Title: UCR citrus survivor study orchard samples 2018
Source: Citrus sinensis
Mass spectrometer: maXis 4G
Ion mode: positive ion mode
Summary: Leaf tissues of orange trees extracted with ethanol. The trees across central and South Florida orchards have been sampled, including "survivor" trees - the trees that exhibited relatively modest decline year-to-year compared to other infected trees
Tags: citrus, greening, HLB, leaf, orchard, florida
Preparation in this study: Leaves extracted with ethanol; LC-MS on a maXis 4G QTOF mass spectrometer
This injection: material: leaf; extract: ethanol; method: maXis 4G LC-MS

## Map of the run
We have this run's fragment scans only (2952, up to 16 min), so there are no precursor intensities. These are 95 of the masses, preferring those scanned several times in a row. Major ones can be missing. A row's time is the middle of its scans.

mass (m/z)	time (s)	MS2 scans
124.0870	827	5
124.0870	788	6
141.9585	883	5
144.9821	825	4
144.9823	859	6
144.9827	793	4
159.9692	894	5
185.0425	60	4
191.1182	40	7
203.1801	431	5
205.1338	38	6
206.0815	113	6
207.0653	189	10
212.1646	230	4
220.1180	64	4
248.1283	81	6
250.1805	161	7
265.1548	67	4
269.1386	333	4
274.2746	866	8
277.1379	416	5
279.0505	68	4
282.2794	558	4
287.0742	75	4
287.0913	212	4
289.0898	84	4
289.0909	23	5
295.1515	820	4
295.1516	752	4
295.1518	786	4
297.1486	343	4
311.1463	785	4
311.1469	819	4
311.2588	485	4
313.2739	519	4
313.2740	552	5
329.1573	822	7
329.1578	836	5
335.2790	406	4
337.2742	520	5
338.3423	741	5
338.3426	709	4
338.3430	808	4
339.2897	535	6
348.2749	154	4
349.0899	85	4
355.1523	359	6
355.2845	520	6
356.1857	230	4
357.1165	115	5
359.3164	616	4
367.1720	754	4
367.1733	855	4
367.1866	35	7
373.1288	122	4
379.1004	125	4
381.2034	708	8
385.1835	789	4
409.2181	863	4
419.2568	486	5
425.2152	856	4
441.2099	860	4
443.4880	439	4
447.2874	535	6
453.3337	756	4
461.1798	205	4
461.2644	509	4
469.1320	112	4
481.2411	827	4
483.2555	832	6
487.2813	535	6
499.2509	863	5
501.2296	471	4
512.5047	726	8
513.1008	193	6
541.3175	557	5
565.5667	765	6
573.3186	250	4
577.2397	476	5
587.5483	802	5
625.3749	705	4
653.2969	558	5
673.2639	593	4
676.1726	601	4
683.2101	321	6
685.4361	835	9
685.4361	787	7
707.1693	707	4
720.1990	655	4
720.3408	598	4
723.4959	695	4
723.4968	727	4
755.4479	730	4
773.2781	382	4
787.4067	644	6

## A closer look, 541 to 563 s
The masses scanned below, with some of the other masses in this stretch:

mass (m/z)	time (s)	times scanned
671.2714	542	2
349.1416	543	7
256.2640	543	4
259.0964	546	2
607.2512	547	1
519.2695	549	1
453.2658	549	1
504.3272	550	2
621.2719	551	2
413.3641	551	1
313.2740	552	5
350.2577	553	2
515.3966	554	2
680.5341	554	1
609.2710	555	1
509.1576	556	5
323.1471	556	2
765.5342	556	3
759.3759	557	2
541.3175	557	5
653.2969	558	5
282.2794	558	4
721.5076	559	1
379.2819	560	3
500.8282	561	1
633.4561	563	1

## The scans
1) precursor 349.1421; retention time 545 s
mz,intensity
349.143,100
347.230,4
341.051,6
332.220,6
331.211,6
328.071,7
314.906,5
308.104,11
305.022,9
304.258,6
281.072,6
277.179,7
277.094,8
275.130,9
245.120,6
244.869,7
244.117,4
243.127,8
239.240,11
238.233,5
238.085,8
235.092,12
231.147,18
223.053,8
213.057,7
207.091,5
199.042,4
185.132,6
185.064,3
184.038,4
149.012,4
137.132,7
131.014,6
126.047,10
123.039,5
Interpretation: Tentative composition C20H22NaO4+. A better scan would help confirm this.

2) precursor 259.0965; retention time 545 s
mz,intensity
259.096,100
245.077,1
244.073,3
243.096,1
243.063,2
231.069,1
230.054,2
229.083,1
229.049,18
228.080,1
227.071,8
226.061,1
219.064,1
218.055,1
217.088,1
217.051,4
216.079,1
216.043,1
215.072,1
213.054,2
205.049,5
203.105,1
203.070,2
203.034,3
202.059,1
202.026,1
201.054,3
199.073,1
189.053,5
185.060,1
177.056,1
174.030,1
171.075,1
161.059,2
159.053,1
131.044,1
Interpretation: The ion is C15H15O4+.
Peak assignments:
  161.059: C10H9O2+ loss of C5H6O2
  201.054: C12H9O3+ loss of C3H6O
  203.034: C11H7O4+ loss of C4H8
  203.070: C12H11O3+ loss of C3H4O
  205.049: C11H9O4+ loss of C4H6
  213.054: C13H9O3+ loss of C2H6O
  227.071: C14H11O3+ loss of CH4O
  229.049: C13H9O4+ loss of C2H6
  244.073: C14H12O4+•
  259.096: C15H15O4+ (precursor)

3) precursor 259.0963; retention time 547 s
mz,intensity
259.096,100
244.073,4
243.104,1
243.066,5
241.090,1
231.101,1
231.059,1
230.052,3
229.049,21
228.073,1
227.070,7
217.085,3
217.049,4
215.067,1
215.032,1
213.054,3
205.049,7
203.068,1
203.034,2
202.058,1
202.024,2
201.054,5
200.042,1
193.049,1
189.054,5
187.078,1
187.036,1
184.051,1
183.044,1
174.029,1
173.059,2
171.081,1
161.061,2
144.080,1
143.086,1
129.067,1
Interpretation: The ion is C15H15O4+.
Peak assignments:
  171.081: C12H11O+ loss of C3H4O3
  173.059: C11H9O2+ loss of C4H6O2
  189.054: C11H9O3+ loss of C4H6O
  201.054: C12H9O3+ loss of C3H6O
  203.034: C11H7O4+ loss of C4H8
  205.049: C11H9O4+ loss of C4H6
  213.054: C13H9O3+ loss of C2H6O
  217.049: C12H9O4+ loss of C3H6
  217.085: C13H13O3+ loss of C2H2O
  227.070: C14H11O3+ loss of CH4O
  229.049: C13H9O4+ loss of C2H6
  231.101: C14H15O3+ loss of CO
  243.066: C14H11O4+ loss of CH4
  244.073: C14H12O4+•
  259.096: C15H15O4+ (precursor)

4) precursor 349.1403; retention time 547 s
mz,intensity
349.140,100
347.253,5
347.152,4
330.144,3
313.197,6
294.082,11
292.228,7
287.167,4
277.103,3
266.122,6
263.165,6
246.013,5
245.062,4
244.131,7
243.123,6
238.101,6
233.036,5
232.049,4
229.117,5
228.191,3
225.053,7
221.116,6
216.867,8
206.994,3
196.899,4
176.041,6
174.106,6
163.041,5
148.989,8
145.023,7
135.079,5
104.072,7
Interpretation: Tentative composition C20H22NaO4+. A better scan would help confirm this.

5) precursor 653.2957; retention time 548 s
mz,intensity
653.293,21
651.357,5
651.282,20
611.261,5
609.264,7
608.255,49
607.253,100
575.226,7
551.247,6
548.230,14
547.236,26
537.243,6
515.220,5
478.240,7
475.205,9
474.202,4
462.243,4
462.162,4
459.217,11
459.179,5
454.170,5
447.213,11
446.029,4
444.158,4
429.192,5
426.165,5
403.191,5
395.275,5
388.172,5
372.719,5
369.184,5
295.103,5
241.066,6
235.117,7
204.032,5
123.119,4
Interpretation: C37H41N4O7+; most likely C37H40N4O7 as [M+H]+. No structure assigned.
Peak assignments:
  235.117: C10H19O6+
  295.103: C12H15N4O5+
  369.184: C26H25O2+
  395.275: C30H35+
  426.165: C22H24N3O6+
  444.158: C30H22NO3+
  447.213: C23H31N2O7+
  462.243: C32H32NO2+
  474.202: C27H28N3O5+
  547.236: C33H31N4O4+
  548.230: C34H32N2O5+•
  551.247: C29H35N4O7+
  575.226: C34H31N4O5+
  607.253: C35H35N4O6+ loss of C2H6O
  653.293: C37H41N4O7+ (precursor)

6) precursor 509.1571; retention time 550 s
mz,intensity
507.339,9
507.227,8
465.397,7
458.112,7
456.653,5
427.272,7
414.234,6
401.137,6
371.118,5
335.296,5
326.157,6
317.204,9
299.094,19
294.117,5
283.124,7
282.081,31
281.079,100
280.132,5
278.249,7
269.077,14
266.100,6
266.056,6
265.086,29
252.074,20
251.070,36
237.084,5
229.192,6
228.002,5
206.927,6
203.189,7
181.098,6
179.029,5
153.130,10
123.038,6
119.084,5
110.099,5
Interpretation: C29H26NaO7+; most likely C29H26O7 as [M+Na]+. No structure assigned. A better scan would help confirm this.
Peak assignments:
  251.070: C16H11O3+
  265.086: C17H13O3+
  269.077: C14H14NaO4+
  281.079: C15H14NaO4+

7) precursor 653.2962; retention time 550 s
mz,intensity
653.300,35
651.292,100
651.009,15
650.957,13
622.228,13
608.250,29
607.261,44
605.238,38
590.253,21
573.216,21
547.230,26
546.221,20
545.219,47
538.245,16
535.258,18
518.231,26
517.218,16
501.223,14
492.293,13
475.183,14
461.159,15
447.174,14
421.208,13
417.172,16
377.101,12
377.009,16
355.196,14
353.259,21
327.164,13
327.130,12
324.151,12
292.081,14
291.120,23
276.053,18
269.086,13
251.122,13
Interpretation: Tentative composition C37H41N4O7+. A better scan would help confirm this.
Peak assignments:
  291.120: C11H19N2O7+
  292.081: C14H14NO6+
  324.151: C24H20O+•
  327.130: C13H19N4O6+
  353.259: C23H33N2O+
  355.196: C16H27N4O5+
  421.208: C20H29N4O6+
  447.174: C34H23O+
  501.223: C29H31N3O5+•
  517.218: C29H31N3O6+•
  535.258: C34H35N2O4+
  538.245: C33H34N2O5+•
  545.219: C35H31NO5+•
  547.230: C30H33N3O7+•
  573.216: C36H31NO6+•
  605.238: C35H33N4O6+
  608.250: C36H36N2O7+•

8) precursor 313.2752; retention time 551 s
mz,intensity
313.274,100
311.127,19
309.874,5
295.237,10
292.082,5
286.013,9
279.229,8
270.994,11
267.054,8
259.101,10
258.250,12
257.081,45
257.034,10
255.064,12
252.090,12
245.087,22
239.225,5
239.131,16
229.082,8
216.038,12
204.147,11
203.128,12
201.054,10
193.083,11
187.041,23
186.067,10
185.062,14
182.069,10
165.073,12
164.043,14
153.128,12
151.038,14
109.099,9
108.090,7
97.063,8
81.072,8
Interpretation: Tentative composition C19H37O3+. A better scan would help confirm this. Some main peaks are unassigned, so the spectrum may be mixed.

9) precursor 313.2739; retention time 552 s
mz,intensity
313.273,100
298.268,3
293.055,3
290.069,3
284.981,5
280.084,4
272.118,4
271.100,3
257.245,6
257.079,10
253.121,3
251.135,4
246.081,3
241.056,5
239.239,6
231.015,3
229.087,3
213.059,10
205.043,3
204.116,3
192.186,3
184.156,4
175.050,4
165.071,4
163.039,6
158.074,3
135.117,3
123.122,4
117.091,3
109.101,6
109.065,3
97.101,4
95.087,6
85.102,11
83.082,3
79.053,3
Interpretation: Tentative composition C19H37O3+.

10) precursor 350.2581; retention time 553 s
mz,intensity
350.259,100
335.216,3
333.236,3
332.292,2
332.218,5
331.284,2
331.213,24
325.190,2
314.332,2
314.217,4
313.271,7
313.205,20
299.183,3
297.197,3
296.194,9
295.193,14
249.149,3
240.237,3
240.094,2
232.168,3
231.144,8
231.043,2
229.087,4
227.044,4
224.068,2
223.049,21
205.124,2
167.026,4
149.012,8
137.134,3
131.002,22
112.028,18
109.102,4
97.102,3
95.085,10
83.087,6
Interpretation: Fragments with one fitting formula: 109.102 C8H13+, 95.085 C7H11+.

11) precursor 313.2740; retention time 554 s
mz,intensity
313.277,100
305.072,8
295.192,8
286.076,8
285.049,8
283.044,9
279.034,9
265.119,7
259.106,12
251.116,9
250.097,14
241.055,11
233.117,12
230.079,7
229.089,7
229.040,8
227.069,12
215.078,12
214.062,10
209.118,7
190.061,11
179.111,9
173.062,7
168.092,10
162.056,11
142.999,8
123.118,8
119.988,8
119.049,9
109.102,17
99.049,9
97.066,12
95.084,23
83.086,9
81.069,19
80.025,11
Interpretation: Fragments with one fitting formula: 109.102 C8H13+, 83.086 C6H11+, 81.069 C6H9+.

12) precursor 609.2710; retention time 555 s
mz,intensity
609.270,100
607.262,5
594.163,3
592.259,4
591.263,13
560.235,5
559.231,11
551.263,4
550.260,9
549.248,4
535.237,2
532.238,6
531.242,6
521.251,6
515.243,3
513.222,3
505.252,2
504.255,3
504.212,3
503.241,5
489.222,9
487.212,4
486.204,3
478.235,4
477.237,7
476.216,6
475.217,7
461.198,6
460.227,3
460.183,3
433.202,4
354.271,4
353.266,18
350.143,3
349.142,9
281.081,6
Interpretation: The ion is C35H37N4O6+.

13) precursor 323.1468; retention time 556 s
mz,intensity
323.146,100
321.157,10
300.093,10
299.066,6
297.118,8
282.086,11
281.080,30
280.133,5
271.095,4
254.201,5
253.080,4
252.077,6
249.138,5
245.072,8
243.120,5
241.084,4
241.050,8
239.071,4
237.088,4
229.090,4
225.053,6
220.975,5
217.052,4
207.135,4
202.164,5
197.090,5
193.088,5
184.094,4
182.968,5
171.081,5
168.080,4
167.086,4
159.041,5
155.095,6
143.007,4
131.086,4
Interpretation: Tentative composition C15H24NaO6+. This spectrum alone may not be enough to confirm it.

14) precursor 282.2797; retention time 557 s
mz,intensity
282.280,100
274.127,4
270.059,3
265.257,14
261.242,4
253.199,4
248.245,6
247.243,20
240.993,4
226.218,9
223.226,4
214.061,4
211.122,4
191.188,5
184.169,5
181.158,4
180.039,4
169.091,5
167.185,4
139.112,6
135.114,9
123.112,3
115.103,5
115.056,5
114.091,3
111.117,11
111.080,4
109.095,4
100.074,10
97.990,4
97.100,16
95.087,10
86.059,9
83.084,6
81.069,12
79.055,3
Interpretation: C18H36NO+; most likely C18H35NO as [M+H]+. No structure assigned.

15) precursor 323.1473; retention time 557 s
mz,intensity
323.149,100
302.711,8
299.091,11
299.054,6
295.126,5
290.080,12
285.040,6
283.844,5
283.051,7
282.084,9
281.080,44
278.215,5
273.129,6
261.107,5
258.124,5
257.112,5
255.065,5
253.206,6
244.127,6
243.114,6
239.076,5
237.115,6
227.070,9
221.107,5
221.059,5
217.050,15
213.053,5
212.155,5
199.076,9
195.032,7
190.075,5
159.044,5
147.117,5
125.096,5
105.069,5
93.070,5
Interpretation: Fragments with one fitting formula: 147.117 C11H15+, 125.096 C8H13O+, 105.069 C8H9+, 93.070 C7H9+.

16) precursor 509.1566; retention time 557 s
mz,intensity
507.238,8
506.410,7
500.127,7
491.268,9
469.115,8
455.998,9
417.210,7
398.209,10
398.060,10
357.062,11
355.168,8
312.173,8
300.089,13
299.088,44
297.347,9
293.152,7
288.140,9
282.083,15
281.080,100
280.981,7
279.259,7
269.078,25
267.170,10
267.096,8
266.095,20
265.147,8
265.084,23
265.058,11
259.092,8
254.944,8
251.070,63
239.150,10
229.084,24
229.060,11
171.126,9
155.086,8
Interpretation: Fragments with one fitting formula: 155.086 C12H11+.

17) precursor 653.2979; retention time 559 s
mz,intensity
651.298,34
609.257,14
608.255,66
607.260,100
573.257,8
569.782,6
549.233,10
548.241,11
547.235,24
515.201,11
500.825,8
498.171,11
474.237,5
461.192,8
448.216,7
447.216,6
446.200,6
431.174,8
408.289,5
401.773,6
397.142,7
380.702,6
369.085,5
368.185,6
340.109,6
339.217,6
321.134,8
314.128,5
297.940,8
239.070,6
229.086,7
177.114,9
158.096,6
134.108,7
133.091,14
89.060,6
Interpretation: Tentative composition C37H41N4O7+.

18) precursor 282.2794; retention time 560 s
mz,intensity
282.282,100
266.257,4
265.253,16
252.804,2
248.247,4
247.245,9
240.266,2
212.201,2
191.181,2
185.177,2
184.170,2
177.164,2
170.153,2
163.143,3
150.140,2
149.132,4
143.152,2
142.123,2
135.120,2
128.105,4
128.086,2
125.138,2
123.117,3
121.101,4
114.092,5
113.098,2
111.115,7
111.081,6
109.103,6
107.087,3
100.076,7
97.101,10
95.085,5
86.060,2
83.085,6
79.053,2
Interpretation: Neutral losses: NH3 to 265.253. Fragments with one fitting formula: 123.117 C9H15+, 114.092 C6H12NO+, 111.081 C7H11O+, 100.076 C5H10NO+, 97.101 C7H13+, 95.085 C7H11+, 86.060 C4H8NO+, 83.085 C6H11+.

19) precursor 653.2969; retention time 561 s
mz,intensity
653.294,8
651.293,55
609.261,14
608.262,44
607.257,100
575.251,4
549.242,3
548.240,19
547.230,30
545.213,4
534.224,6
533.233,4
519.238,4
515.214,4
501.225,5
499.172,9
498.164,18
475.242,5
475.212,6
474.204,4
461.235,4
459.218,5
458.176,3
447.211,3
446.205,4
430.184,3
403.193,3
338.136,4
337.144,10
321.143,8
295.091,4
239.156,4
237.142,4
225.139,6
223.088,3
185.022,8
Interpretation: C37H41N4O7+; most likely C37H40N4O7 as [M+H]+. No structure assigned.
Peak assignments:
  225.139: C15H17N2+
  321.143: C16H21N2O5+
  446.205: C26H28N3O4+
  475.242: C25H35N2O7+
  498.164: C28H24N3O6+
  501.225: C31H33O6+
  534.224: C29H32N3O7+
  547.230: C30H33N3O7+•
  607.257: C35H35N4O6+ loss of C2H6O
  653.294: C37H41N4O7+ (precursor)

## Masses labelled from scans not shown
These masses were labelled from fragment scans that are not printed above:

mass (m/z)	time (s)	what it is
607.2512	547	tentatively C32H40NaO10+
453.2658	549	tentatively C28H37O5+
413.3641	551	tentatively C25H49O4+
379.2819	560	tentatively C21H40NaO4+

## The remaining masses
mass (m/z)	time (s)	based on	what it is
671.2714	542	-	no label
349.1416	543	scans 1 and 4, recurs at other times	tentatively C20H22NaO4+ (perhaps background, or a peak's tail)
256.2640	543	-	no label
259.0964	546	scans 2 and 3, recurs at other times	C15H15O4+ (perhaps background, or a peak's tail)
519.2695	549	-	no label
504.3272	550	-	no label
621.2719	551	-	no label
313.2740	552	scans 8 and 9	tentatively C19H37O3+ (the spectrum may be mixed)
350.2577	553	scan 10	no label
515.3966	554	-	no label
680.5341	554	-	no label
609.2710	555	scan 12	probably C35H37N4O6+
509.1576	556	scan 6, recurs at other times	probably C29H26O7 [M+Na]+ (perhaps background, or a peak's tail)
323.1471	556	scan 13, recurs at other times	tentatively C15H24NaO6+ (perhaps background, or a peak's tail)
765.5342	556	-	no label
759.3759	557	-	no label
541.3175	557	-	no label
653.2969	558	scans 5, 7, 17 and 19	probably C37H40N4O7 [M+H]+
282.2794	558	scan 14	probably C18H35NO [M+H]+
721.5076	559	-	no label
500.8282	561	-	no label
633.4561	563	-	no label